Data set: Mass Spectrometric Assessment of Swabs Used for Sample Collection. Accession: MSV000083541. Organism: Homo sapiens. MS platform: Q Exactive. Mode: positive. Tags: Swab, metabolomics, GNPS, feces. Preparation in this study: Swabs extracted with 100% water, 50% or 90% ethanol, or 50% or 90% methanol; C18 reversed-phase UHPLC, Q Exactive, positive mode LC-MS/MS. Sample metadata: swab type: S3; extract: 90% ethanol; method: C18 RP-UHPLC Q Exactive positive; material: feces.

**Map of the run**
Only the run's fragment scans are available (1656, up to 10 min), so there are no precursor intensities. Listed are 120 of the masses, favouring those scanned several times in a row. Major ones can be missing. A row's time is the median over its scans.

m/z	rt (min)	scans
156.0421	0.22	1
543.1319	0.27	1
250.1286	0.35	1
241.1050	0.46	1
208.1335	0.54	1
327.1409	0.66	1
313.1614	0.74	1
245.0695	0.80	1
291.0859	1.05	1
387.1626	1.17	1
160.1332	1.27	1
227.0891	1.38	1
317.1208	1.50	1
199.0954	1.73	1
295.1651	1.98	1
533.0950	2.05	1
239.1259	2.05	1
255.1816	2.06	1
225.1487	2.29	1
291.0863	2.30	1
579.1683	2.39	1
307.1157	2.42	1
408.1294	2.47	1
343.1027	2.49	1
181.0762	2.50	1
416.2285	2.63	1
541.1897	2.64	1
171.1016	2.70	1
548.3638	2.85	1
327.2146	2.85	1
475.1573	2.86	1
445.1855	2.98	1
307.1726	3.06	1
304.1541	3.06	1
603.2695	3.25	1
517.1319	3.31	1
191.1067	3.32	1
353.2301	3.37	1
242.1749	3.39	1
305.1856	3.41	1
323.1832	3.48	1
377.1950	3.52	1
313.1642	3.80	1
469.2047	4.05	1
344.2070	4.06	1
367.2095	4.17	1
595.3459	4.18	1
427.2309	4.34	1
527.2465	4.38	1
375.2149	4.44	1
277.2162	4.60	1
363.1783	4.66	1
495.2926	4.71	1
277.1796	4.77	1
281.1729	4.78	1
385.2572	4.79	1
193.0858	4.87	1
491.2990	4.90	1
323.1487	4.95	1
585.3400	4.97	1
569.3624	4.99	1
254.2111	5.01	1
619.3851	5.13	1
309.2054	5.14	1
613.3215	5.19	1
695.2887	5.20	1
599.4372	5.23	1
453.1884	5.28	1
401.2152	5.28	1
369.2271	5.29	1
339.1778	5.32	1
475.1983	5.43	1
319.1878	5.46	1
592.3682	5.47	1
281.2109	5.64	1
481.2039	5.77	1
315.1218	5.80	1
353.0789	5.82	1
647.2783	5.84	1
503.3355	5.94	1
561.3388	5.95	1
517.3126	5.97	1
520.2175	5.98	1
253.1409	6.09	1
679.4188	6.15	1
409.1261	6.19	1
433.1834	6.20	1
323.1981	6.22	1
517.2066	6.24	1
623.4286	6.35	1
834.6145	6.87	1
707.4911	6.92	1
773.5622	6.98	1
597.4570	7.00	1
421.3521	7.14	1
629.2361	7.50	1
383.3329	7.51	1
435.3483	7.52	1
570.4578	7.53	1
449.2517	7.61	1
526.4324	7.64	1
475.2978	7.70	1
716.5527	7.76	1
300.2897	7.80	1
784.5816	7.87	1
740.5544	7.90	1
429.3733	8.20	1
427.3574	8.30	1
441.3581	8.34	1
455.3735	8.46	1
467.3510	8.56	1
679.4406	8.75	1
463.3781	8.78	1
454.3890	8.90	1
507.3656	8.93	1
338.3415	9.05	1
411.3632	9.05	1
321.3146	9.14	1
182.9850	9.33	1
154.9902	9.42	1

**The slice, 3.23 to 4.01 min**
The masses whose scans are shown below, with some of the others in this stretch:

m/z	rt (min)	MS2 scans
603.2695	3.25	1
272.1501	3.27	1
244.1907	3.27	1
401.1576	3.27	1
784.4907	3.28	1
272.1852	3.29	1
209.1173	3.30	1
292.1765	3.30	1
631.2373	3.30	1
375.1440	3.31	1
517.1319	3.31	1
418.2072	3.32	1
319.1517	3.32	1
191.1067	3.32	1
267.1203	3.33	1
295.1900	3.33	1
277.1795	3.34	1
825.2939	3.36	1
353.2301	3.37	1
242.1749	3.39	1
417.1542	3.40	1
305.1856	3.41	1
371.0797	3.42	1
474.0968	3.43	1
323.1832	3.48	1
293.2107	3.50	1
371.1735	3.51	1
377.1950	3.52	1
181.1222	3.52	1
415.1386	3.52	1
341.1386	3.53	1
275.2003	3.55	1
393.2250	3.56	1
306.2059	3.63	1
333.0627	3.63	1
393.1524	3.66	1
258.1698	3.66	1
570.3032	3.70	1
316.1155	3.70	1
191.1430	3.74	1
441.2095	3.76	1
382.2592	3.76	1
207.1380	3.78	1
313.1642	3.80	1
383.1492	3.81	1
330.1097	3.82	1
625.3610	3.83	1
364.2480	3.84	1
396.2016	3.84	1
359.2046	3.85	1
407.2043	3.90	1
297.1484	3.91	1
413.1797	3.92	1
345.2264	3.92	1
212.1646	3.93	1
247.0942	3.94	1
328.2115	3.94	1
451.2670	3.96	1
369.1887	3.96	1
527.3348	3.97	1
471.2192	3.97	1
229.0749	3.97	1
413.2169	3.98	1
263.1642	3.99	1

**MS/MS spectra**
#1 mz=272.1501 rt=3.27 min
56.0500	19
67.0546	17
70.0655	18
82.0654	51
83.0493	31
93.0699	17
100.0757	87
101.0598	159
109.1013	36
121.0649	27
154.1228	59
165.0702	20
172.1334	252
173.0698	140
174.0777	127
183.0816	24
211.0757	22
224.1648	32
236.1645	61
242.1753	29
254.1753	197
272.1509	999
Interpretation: Composition C14H18N5O+; not identified further. A better scan would help confirm this.

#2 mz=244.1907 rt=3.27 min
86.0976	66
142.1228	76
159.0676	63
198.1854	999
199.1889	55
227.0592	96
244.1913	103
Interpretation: Likely formula C13H25NO3 ([M+H]+, ion C13H26NO3+). Confidence 0.95. Class: Carboxylic acids and derivatives.
Fragment ions: 142.1228 C8H16NO+; 198.1854 C12H24NO+ loss of CH2O2; 244.1913 C13H26NO3+ precursor

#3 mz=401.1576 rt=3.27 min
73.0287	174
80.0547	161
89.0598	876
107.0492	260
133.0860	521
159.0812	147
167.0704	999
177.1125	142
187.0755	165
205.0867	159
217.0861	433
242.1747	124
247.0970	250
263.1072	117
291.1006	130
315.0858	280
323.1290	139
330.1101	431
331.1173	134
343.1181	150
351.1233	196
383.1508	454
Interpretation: Probably not a sample metabolite as such: calcium adduct ion, CaC16H29N2O7+. Confidence 0.58.

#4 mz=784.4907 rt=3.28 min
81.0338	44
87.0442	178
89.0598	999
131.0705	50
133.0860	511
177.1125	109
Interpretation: Likely HO-PEG17-OH, OCCOCCOCCOCCOCCOCCOCCOCCOCCOCCOCCOCCOCCOCCOCCOCCOCCO (C34H70O18, [M+NH4]+). Confidence 0.87. Class: Organooxygen compounds.
Fragment ions: 81.0338 C5H5O+; 87.0442 C4H7O2+; 89.0598 C4H9O2+; 131.0705 C6H11O3+; 133.0860 C6H13O3+; 177.1125 C8H17O4+
Candidates for C34H70O18 [M+NH4]+, with the chance of each: HO-PEG17-OH, OCCOCCOCCOCCOCCOCCOCCOCCOCCOCCOCCOCCOCCOCCOCCOCCOCCO: 87%; something else: 13%

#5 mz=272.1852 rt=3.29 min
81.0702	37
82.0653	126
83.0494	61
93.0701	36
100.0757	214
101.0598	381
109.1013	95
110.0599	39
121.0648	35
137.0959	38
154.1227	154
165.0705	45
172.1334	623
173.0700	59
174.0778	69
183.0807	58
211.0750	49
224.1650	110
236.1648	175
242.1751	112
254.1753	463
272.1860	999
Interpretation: Composition C14H26NO4+; not identified further. Confidence 0.93.
Fragment ions: 81.0702 C6H9+; 82.0653 C5H8N+; 83.0494 C5H7O+; 93.0701 C7H9+; 100.0757 C5H10NO+; 101.0598 C5H9O2+; 109.1013 C8H13+; 110.0599 C6H8NO+; 121.0648 C8H9O+; 137.0959 C9H13O+; 154.1227 C9H16NO+; 172.1334 C9H18NO2+; 224.1650 C13H22NO2+ loss of CH4O2; 236.1648 C14H22NO2+ loss of 2 H2O; 242.1751 C13H24NO3+ loss of CH2O; 254.1753 C14H24NO3+ loss of H2O; 272.1860 C14H26NO4+ precursor

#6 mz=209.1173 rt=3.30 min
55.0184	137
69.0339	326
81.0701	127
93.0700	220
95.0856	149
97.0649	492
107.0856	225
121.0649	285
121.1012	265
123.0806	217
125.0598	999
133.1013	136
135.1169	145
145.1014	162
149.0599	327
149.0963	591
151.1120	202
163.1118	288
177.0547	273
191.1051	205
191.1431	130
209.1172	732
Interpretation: Composition C12H17O3+; not identified further. Confidence 1.00.
Fragment ions: 55.0184 C3H3O+; 69.0339 C4H5O+; 81.0701 C6H9+; 93.0700 C7H9+; 95.0856 C7H11+; 97.0649 C6H9O+; 107.0856 C8H11+; 121.0649 C8H9O+ loss of C4H8O2; 123.0806 C8H11O+ loss of C4H6O2; 125.0598 C7H9O2+ loss of C5H8O; 133.1013 C10H13+ loss of C2H4O3; 135.1169 C10H15+ loss of C2H2O3; 145.1014 C11H13+ loss of CH2O2 + H2O; 149.0599 C9H9O2+ loss of C3H8O; 149.0963 C10H13O+ loss of C2H4O2; 151.1120 C10H15O+ loss of C2H2O2; 163.1118 C11H15O+ loss of CH2O2; 209.1172 C12H17O3+ precursor

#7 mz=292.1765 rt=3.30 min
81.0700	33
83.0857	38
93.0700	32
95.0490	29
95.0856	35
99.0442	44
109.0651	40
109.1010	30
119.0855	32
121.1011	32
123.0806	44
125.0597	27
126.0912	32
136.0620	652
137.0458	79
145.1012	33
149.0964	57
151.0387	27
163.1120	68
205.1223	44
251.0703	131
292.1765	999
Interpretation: Tentative composition C13H26NO6+. The call may need more than this one scan.

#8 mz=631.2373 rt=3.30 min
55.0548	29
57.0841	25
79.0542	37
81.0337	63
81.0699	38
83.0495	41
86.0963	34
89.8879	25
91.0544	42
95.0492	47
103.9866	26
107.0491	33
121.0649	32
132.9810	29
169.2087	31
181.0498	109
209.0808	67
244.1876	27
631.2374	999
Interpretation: Low-mass fragments fit 121.0649 C8H9O+, 107.0491 C7H7O+, 95.0492 C6H7O+, 91.0544 C7H7+, 86.0963 C5H12N+, 83.0495 C5H7O+, 81.0699 C6H9+, 81.0337 C5H5O+, 79.0542 C6H7+, 55.0548 C4H7+. Often a marker: 91.0544 (benzyl or tropylium), 86.0963 (leucine or isoleucine immonium); isomers are possible.

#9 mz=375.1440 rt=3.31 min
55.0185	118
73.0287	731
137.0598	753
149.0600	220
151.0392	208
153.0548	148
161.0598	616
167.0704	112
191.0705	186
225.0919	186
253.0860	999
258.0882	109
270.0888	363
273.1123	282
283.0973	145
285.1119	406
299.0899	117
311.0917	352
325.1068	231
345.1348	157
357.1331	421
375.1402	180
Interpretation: Composition C20H23O7+; not identified further. Confidence 0.99.
Fragment ions: 55.0185 C3H3O+; 73.0287 C3H5O2+; 137.0598 C8H9O2+; 149.0600 C9H9O2+; 151.0392 C8H7O3+; 153.0548 C8H9O3+; 161.0598 C10H9O2+; 167.0704 C9H11O3+; 191.0705 C11H11O3+; 225.0919 C15H13O2+; 253.0860 C16H13O3+; 258.0882 C15H14O4+•; 270.0888 C16H14O4+•; 273.1123 C16H17O4+; 283.0973 C17H15O4+ loss of C3H8O3; 285.1119 C17H17O4+ loss of C3H6O3; 311.0917 C18H15O5+; 325.1068 C19H17O5+; 345.1348 C19H21O6+ loss of CH2O; 357.1331 C20H21O6+ loss of H2O; 375.1402 C20H23O7+ precursor

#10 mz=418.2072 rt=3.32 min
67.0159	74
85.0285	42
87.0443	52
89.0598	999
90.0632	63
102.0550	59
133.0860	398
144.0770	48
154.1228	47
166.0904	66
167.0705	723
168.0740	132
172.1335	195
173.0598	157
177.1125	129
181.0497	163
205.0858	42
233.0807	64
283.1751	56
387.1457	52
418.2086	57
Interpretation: Low-mass fragments fit 172.1335 C9H18NO2+, 133.0860 C6H13O3+, 102.0550 C4H8NO2+, 89.0598 C4H9O2+, 87.0443 C4H7O2+. Often a marker: 133.0860 (polyethylene glycol unit), 89.0598 (polyethylene glycol unit); isomers are possible.

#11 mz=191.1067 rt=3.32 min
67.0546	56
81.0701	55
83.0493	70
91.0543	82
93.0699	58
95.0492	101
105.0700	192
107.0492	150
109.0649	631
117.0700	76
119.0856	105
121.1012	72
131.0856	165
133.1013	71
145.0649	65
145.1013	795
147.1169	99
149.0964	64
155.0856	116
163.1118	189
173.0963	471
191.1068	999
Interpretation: Composition C12H15O2+; not identified further. Confidence 1.00.
Fragment ions: 67.0546 C5H7+; 81.0701 C6H9+; 83.0493 C5H7O+; 91.0543 C7H7+; 93.0699 C7H9+ loss of C5H6O2; 95.0492 C6H7O+ loss of C6H8O; 105.0700 C8H9+ loss of C4H6O2; 107.0492 C7H7O+ loss of C5H8O; 109.0649 C7H9O+ loss of C5H6O; 117.0700 C9H9+ loss of C3H6O2; 119.0856 C9H11+ loss of C3H4O2; 131.0856 C10H11+ loss of C2H4O2; 133.1013 C10H13+ loss of C2H2O2; 145.0649 C10H9O+ loss of C2H6O; 145.1013 C11H13+ loss of CH2O2; 147.1169 C11H15+ loss of CO2; 149.0964 C10H13O+ loss of C2H2O; 155.0856 C12H11+ loss of 2 H2O; 163.1118 C11H15O+ loss of CO; 173.0963 C12H13O+ loss of H2O; 191.1068 C12H15O2+ precursor

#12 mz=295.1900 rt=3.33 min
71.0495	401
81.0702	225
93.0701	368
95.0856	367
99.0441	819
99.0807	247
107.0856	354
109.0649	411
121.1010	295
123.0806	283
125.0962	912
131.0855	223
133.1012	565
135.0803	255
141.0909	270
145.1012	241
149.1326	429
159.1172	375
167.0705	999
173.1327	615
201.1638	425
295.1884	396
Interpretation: Likely formula C17H26O4 ([M+H]+, ion C17H27O4+). Confidence 0.80.
Fragment ions: 71.0495 C4H7O+; 81.0702 C6H9+; 93.0701 C7H9+; 95.0856 C7H11+; 99.0441 C5H7O2+; 99.0807 C6H11O+; 107.0856 C8H11+; 109.0649 C7H9O+; 123.0806 C8H11O+; 125.0962 C8H13O+; 131.0855 C10H11+; 133.1012 C10H13+; 135.0803 C9H11O+; 141.0909 C8H13O2+; 145.1012 C11H13+; 149.1326 C11H17+; 159.1172 C12H15+; 167.0705 C9H11O3+; 173.1327 C13H17+; 201.1638 C15H21+ loss of C2H6O4; 295.1884 C17H27O4+ precursor

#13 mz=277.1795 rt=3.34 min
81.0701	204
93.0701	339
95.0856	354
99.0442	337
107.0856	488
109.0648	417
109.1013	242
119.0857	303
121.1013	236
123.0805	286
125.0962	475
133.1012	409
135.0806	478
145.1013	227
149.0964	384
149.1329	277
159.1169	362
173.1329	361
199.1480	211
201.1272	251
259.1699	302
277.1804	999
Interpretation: Appears at about the same time as scan 12, and together they fit one molecule, C17H26O4, as [M+H]+ there and [M+H-H2O]+ here. So this ion is probably C17H25O3+.
Fragment ions: 81.0701 C6H9+; 93.0701 C7H9+; 95.0856 C7H11+; 99.0442 C5H7O2+; 107.0856 C8H11+; 109.0648 C7H9O+; 109.1013 C8H13+; 119.0857 C9H11+; 123.0805 C8H11O+; 125.0962 C8H13O+; 133.1012 C10H13+; 135.0806 C9H11O+; 145.1013 C11H13+; 149.0964 C10H13O+; 149.1329 C11H17+; 159.1169 C12H15+; 173.1329 C13H17+; 201.1272 C14H17O+ loss of C3H8O2; 259.1699 C17H23O2+ loss of H2O; 277.1804 C17H25O3+ precursor

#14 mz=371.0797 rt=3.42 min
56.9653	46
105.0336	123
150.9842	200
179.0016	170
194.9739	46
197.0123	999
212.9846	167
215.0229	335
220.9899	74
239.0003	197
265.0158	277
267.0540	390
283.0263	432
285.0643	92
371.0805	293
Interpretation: C16H19O8S+ fits the precursor's mass; [M+H]+ of C16H18O8S. Structure not assigned.
Fragment ions: 105.0336 C7H5O+; 179.0016 C5H7O5S+; 197.0123 C5H9O6S+; 212.9846 C8H5O5S+; 215.0229 C5H11O7S+; 239.0003 C10H7O5S+; 265.0158 C12H9O5S+; 267.0540 C9H15O7S+; 283.0263 C12H11O6S+ loss of C4H8O2; 371.0805 C16H19O8S+ precursor

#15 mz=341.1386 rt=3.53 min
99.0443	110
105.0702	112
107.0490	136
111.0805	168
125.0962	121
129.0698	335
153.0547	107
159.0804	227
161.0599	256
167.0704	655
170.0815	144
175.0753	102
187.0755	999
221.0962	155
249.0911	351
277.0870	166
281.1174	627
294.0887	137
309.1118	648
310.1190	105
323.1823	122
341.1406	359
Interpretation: Composition C20H21O5+; not identified further. Confidence 0.98.
Fragment ions: 99.0443 C5H7O2+; 105.0702 C8H9+; 107.0490 C7H7O+; 111.0805 C7H11O+; 125.0962 C8H13O+; 129.0698 C10H9+; 153.0547 C8H9O3+; 159.0804 C11H11O+; 161.0599 C10H9O2+; 167.0704 C9H11O3+; 175.0753 C11H11O2+; 187.0755 C12H11O2+; 221.0962 C16H13O+; 249.0911 C17H13O2+ loss of C3H8O3; 277.0870 C18H13O3+; 281.1174 C18H17O3+ loss of C2H4O2; 294.0887 C18H14O4+•; 309.1118 C19H17O4+ loss of CH4O; 310.1190 C19H18O4+•; 341.1406 C20H21O5+ precursor

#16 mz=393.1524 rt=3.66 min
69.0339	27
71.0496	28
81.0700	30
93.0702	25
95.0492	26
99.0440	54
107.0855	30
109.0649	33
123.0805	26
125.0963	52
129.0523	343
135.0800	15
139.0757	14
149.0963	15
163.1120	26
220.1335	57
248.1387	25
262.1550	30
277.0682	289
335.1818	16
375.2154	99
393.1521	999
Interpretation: Likely formula C18H26O8 ([M+Na]+, ion C18H26NaO8+). Confidence 0.91. Class: Benzene and substituted derivatives.
Fragment ions: 69.0339 C4H5O+; 71.0496 C4H7O+; 81.0700 C6H9+; 93.0702 C7H9+; 95.0492 C6H7O+; 99.0440 C5H7O2+; 107.0855 C8H11+; 109.0649 C7H9O+; 123.0805 C8H11O+; 125.0963 C8H13O+; 129.0523 C4H10NaO3+; 135.0800 C9H11O+; 139.0757 C8H11O2+; 149.0963 C10H13O+; 163.1120 C11H15O+; 277.0682 C12H14NaO6+; 393.1521 C18H26NaO8+ precursor
Candidates for C18H26O8 [M+Na]+, with the chance of each: CCOCCOCCOC(=O)c1ccccc1C(=O)OCCOCCO (in silico): 18%; something else: 82%

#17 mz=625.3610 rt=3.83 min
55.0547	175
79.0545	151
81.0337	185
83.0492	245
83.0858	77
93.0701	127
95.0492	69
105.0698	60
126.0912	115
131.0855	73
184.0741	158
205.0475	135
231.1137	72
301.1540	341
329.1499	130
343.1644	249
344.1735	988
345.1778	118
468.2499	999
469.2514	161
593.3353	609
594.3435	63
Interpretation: Likely formula C34H48N4O7 ([M+H]+, ion C34H49N4O7+). Confidence 0.94. Class: Tetrapyrroles and derivatives.
Fragment ions: 55.0547 C4H7+; 79.0545 C6H7+; 81.0337 C5H5O+; 83.0492 C5H7O+; 83.0858 C6H11+; 93.0701 C7H9+; 95.0492 C6H7O+; 105.0698 C8H9+; 126.0912 C7H12NO+; 131.0855 C10H11+; 205.0475 C9H7N3O3+•; 231.1137 C13H15N2O2+; 301.1540 C17H21N2O3+; 329.1499 C18H21N2O4+; 343.1644 C19H23N2O4+; 344.1735 C19H24N2O4+•; 468.2499 C26H34N3O5+; 593.3353 C33H45N4O6+ loss of CH4O

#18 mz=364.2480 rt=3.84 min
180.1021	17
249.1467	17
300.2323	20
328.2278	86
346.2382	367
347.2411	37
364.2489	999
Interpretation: Likely formula C21H33NO4 ([M+H]+, ion C21H34NO4+). Confidence 0.96.
Fragment ions: 180.1021 C10H14NO2+; 300.2323 C20H30NO+ loss of CH2O2 + H2O; 328.2278 C21H30NO2+ loss of 2 H2O; 346.2382 C21H32NO3+ loss of H2O; 364.2489 C21H34NO4+ precursor
Candidates for C21H33NO4 [M+H]+, with the chance of each: Cardiopetalidine, CCN1CC2(C)CCC(O)C34C5CC6CCC(O)(C5C6O)C(O)(CC23)C14: 6%; O=C(O)C1CCCC2CC3C(C=CC(O)C4CCCCC4)C(O)CC3N21: 5%; O=C(O)C1(C2CCCCC2)CCCC2CC3C(C=CCO)C(O)CC3N21: 4%; something else: 85%

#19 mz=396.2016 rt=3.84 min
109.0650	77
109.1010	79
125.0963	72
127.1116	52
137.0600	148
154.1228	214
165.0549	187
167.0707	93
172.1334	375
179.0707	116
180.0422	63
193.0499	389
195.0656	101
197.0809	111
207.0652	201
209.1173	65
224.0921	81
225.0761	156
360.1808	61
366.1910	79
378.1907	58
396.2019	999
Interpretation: Best formula C20H29NO7 as [M+H]+; not identified further.
Fragment ions: 109.0650 C7H9O+; 109.1010 C8H13+; 125.0963 C8H13O+; 127.1116 C8H15O+; 137.0600 C8H9O2+; 154.1228 C9H16NO+; 165.0549 C9H9O3+; 167.0707 C9H11O3+; 172.1334 C9H18NO2+; 179.0707 C10H11O3+; 180.0422 C9H8O4+•; 193.0499 C10H9O4+; 195.0656 C10H11O4+; 197.0809 C10H13O4+; 207.0652 C11H11O4+; 209.1173 C12H17O3+; 224.0921 C11H14NO4+; 225.0761 C11H13O5+; 360.1808 C20H26NO5+ loss of 2 H2O; 366.1910 C19H28NO6+ loss of CH2O; 378.1907 C20H28NO6+ loss of H2O; 396.2019 C20H30NO7+ precursor

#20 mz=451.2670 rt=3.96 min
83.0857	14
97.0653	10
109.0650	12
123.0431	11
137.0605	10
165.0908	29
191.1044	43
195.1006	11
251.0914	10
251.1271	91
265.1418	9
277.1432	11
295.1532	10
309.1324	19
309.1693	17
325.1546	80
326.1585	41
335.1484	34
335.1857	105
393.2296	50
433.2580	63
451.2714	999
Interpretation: Losses from the precursor: H2O to 433.2580. Low-mass fragments fit 137.0605 C8H9O2+, 109.0650 C7H9O+, 97.0653 C6H9O+, 83.0857 C6H11+.

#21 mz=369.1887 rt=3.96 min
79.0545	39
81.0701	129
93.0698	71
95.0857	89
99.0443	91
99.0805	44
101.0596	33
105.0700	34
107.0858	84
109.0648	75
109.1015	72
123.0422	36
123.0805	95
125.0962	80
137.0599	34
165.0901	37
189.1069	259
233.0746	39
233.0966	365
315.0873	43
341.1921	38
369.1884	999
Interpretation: Tentative composition C17H30NaO7+. This ion alone may not settle the call. Confidence 0.75.
Fragment ions: 79.0545 C6H7+; 81.0701 C6H9+; 93.0698 C7H9+; 95.0857 C7H11+; 99.0443 C5H7O2+; 99.0805 C6H11O+; 101.0596 C5H9O2+; 105.0700 C8H9+; 107.0858 C8H11+; 109.0648 C7H9O+; 109.1015 C8H13+; 123.0422 C5H8NaO2+; 123.0805 C8H11O+; 125.0962 C8H13O+; 137.0599 C8H9O2+; 369.1884 C17H30NaO7+ precursor

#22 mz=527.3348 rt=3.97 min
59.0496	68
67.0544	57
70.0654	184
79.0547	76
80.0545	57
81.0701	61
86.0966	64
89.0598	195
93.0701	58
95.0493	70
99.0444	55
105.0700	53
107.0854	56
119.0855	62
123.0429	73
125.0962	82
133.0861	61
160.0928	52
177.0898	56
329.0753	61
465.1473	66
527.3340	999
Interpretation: Low-mass fragments fit 133.0861 C6H13O3+, 125.0962 C8H13O+, 119.0855 C9H11+, 107.0854 C8H11+, 105.0700 C8H9+, 99.0444 C5H7O2+, 95.0493 C6H7O+, 93.0701 C7H9+, 89.0598 C4H9O2+, 86.0966 C5H12N+, 81.0701 C6H9+, 79.0547 C6H7+, 70.0654 C4H8N+, 67.0544 C5H7+, 59.0496 C3H7O+. Often a marker: 133.0861 (polyethylene glycol unit), 89.0598 (polyethylene glycol unit), 86.0966 (leucine or isoleucine immonium); isomers are possible.

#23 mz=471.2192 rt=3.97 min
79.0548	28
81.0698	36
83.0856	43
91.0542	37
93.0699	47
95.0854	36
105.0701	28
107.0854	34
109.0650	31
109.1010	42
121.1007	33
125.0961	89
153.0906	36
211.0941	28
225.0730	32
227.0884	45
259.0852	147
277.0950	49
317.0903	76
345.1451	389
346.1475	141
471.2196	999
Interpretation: Tentative composition C21H36NaO10+. This ion alone may not settle the call.

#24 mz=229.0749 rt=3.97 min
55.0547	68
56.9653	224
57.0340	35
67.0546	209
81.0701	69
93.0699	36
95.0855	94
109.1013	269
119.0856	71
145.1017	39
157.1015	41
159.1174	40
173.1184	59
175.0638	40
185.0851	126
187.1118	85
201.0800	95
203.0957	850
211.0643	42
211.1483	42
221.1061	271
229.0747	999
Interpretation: Losses from the precursor: CO to 201.0800, CO2 to 185.0851. Low-mass fragments fit 119.0856 C9H11+, 109.1013 C8H13+, 95.0855 C7H11+, 81.0701 C6H9+, 67.0546 C5H7+, 55.0547 C4H7+.

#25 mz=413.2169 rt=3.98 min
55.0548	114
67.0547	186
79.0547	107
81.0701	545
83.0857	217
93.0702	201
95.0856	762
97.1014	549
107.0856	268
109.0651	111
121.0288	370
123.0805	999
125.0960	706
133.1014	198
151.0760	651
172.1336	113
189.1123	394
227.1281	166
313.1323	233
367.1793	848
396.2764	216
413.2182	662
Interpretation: Tentative composition C21H33O8+. Confidence 0.81.
Fragment ions: 55.0548 C4H7+; 67.0547 C5H7+; 79.0547 C6H7+; 81.0701 C6H9+; 83.0857 C6H11+; 93.0702 C7H9+; 95.0856 C7H11+; 97.1014 C7H13+; 107.0856 C8H11+; 109.0651 C7H9O+; 121.0288 C7H5O2+; 123.0805 C8H11O+; 125.0960 C8H13O+; 133.1014 C10H13+; 151.0760 C9H11O2+; 189.1123 C9H17O4+; 227.1281 C12H19O4+; 413.2182 C21H33O8+ precursor

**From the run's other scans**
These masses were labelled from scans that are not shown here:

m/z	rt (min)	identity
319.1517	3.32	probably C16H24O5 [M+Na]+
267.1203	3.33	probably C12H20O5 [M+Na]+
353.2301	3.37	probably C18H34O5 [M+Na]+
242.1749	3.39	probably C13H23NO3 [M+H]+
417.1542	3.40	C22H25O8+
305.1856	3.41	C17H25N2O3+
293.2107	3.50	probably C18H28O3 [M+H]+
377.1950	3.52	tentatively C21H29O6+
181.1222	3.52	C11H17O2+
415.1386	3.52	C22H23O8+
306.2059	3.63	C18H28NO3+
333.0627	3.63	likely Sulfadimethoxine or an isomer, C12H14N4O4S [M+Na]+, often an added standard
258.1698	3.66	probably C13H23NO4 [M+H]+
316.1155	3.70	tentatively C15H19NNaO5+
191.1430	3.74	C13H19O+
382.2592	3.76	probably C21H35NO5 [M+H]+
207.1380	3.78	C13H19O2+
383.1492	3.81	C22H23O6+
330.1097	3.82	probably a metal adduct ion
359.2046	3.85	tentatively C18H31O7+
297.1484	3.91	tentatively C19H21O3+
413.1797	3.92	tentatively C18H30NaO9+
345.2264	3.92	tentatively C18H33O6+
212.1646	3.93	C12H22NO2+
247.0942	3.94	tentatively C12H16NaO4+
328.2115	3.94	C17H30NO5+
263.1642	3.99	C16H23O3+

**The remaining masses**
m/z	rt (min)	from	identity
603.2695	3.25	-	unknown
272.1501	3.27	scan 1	probably C14H18N5O+
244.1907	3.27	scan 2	probably C13H25NO3 [M+H]+
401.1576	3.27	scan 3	probably a calcium adduct ion
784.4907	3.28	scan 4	likely HO-PEG17-OH, C34H70O18 [M+NH4]+, usually a lab contaminant
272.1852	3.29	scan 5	C14H26NO4+
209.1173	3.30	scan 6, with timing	probably [M+H-2H2O]+ of the molecule that gives 267.1203 (C12H20O5)
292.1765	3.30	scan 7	tentatively C13H26NO6+
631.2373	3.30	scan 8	unknown
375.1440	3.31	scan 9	C20H23O7+
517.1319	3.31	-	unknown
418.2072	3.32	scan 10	unknown
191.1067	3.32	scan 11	C12H15O2+
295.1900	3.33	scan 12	probably C17H26O4 [M+H]+
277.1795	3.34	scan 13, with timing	probably [M+H-H2O]+ of the molecule that gives 295.1900 (C17H26O4)
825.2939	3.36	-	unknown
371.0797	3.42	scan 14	probably C16H18O8S [M+H]+
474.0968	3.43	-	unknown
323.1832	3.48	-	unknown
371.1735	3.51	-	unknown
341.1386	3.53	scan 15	C20H21O5+
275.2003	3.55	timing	probably [M+H-H2O]+ of the molecule that gives 293.2107 (C18H28O3)
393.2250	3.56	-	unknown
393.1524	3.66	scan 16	probably C18H26O8 [M+Na]+
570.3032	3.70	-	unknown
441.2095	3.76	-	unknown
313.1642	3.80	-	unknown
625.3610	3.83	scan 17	probably C34H48N4O7 [M+H]+
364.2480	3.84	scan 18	probably C21H33NO4 [M+H]+
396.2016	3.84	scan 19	probably C20H29NO7 [M+H]+
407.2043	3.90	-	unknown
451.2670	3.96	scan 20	unknown
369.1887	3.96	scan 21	tentatively C17H30NaO7+
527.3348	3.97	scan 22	unknown
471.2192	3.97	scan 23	tentatively C21H36NaO10+
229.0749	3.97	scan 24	unknown
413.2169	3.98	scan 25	tentatively C21H33O8+

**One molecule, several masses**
- At 3.33 min, 2 masses probably come from one molecule, C12H20O5: 267.1203 [M+Na]+ and 209.1173 [M+H-2H2O]+.
- At 3.33 min, 2 masses probably come from one molecule, C17H26O4: 295.1900 [M+H]+ and 277.1795 [M+H-H2O]+.
- At 3.50 min, 2 masses probably come from one molecule, C18H28O3: 293.2107 [M+H]+ and 275.2003 [M+H-H2O]+.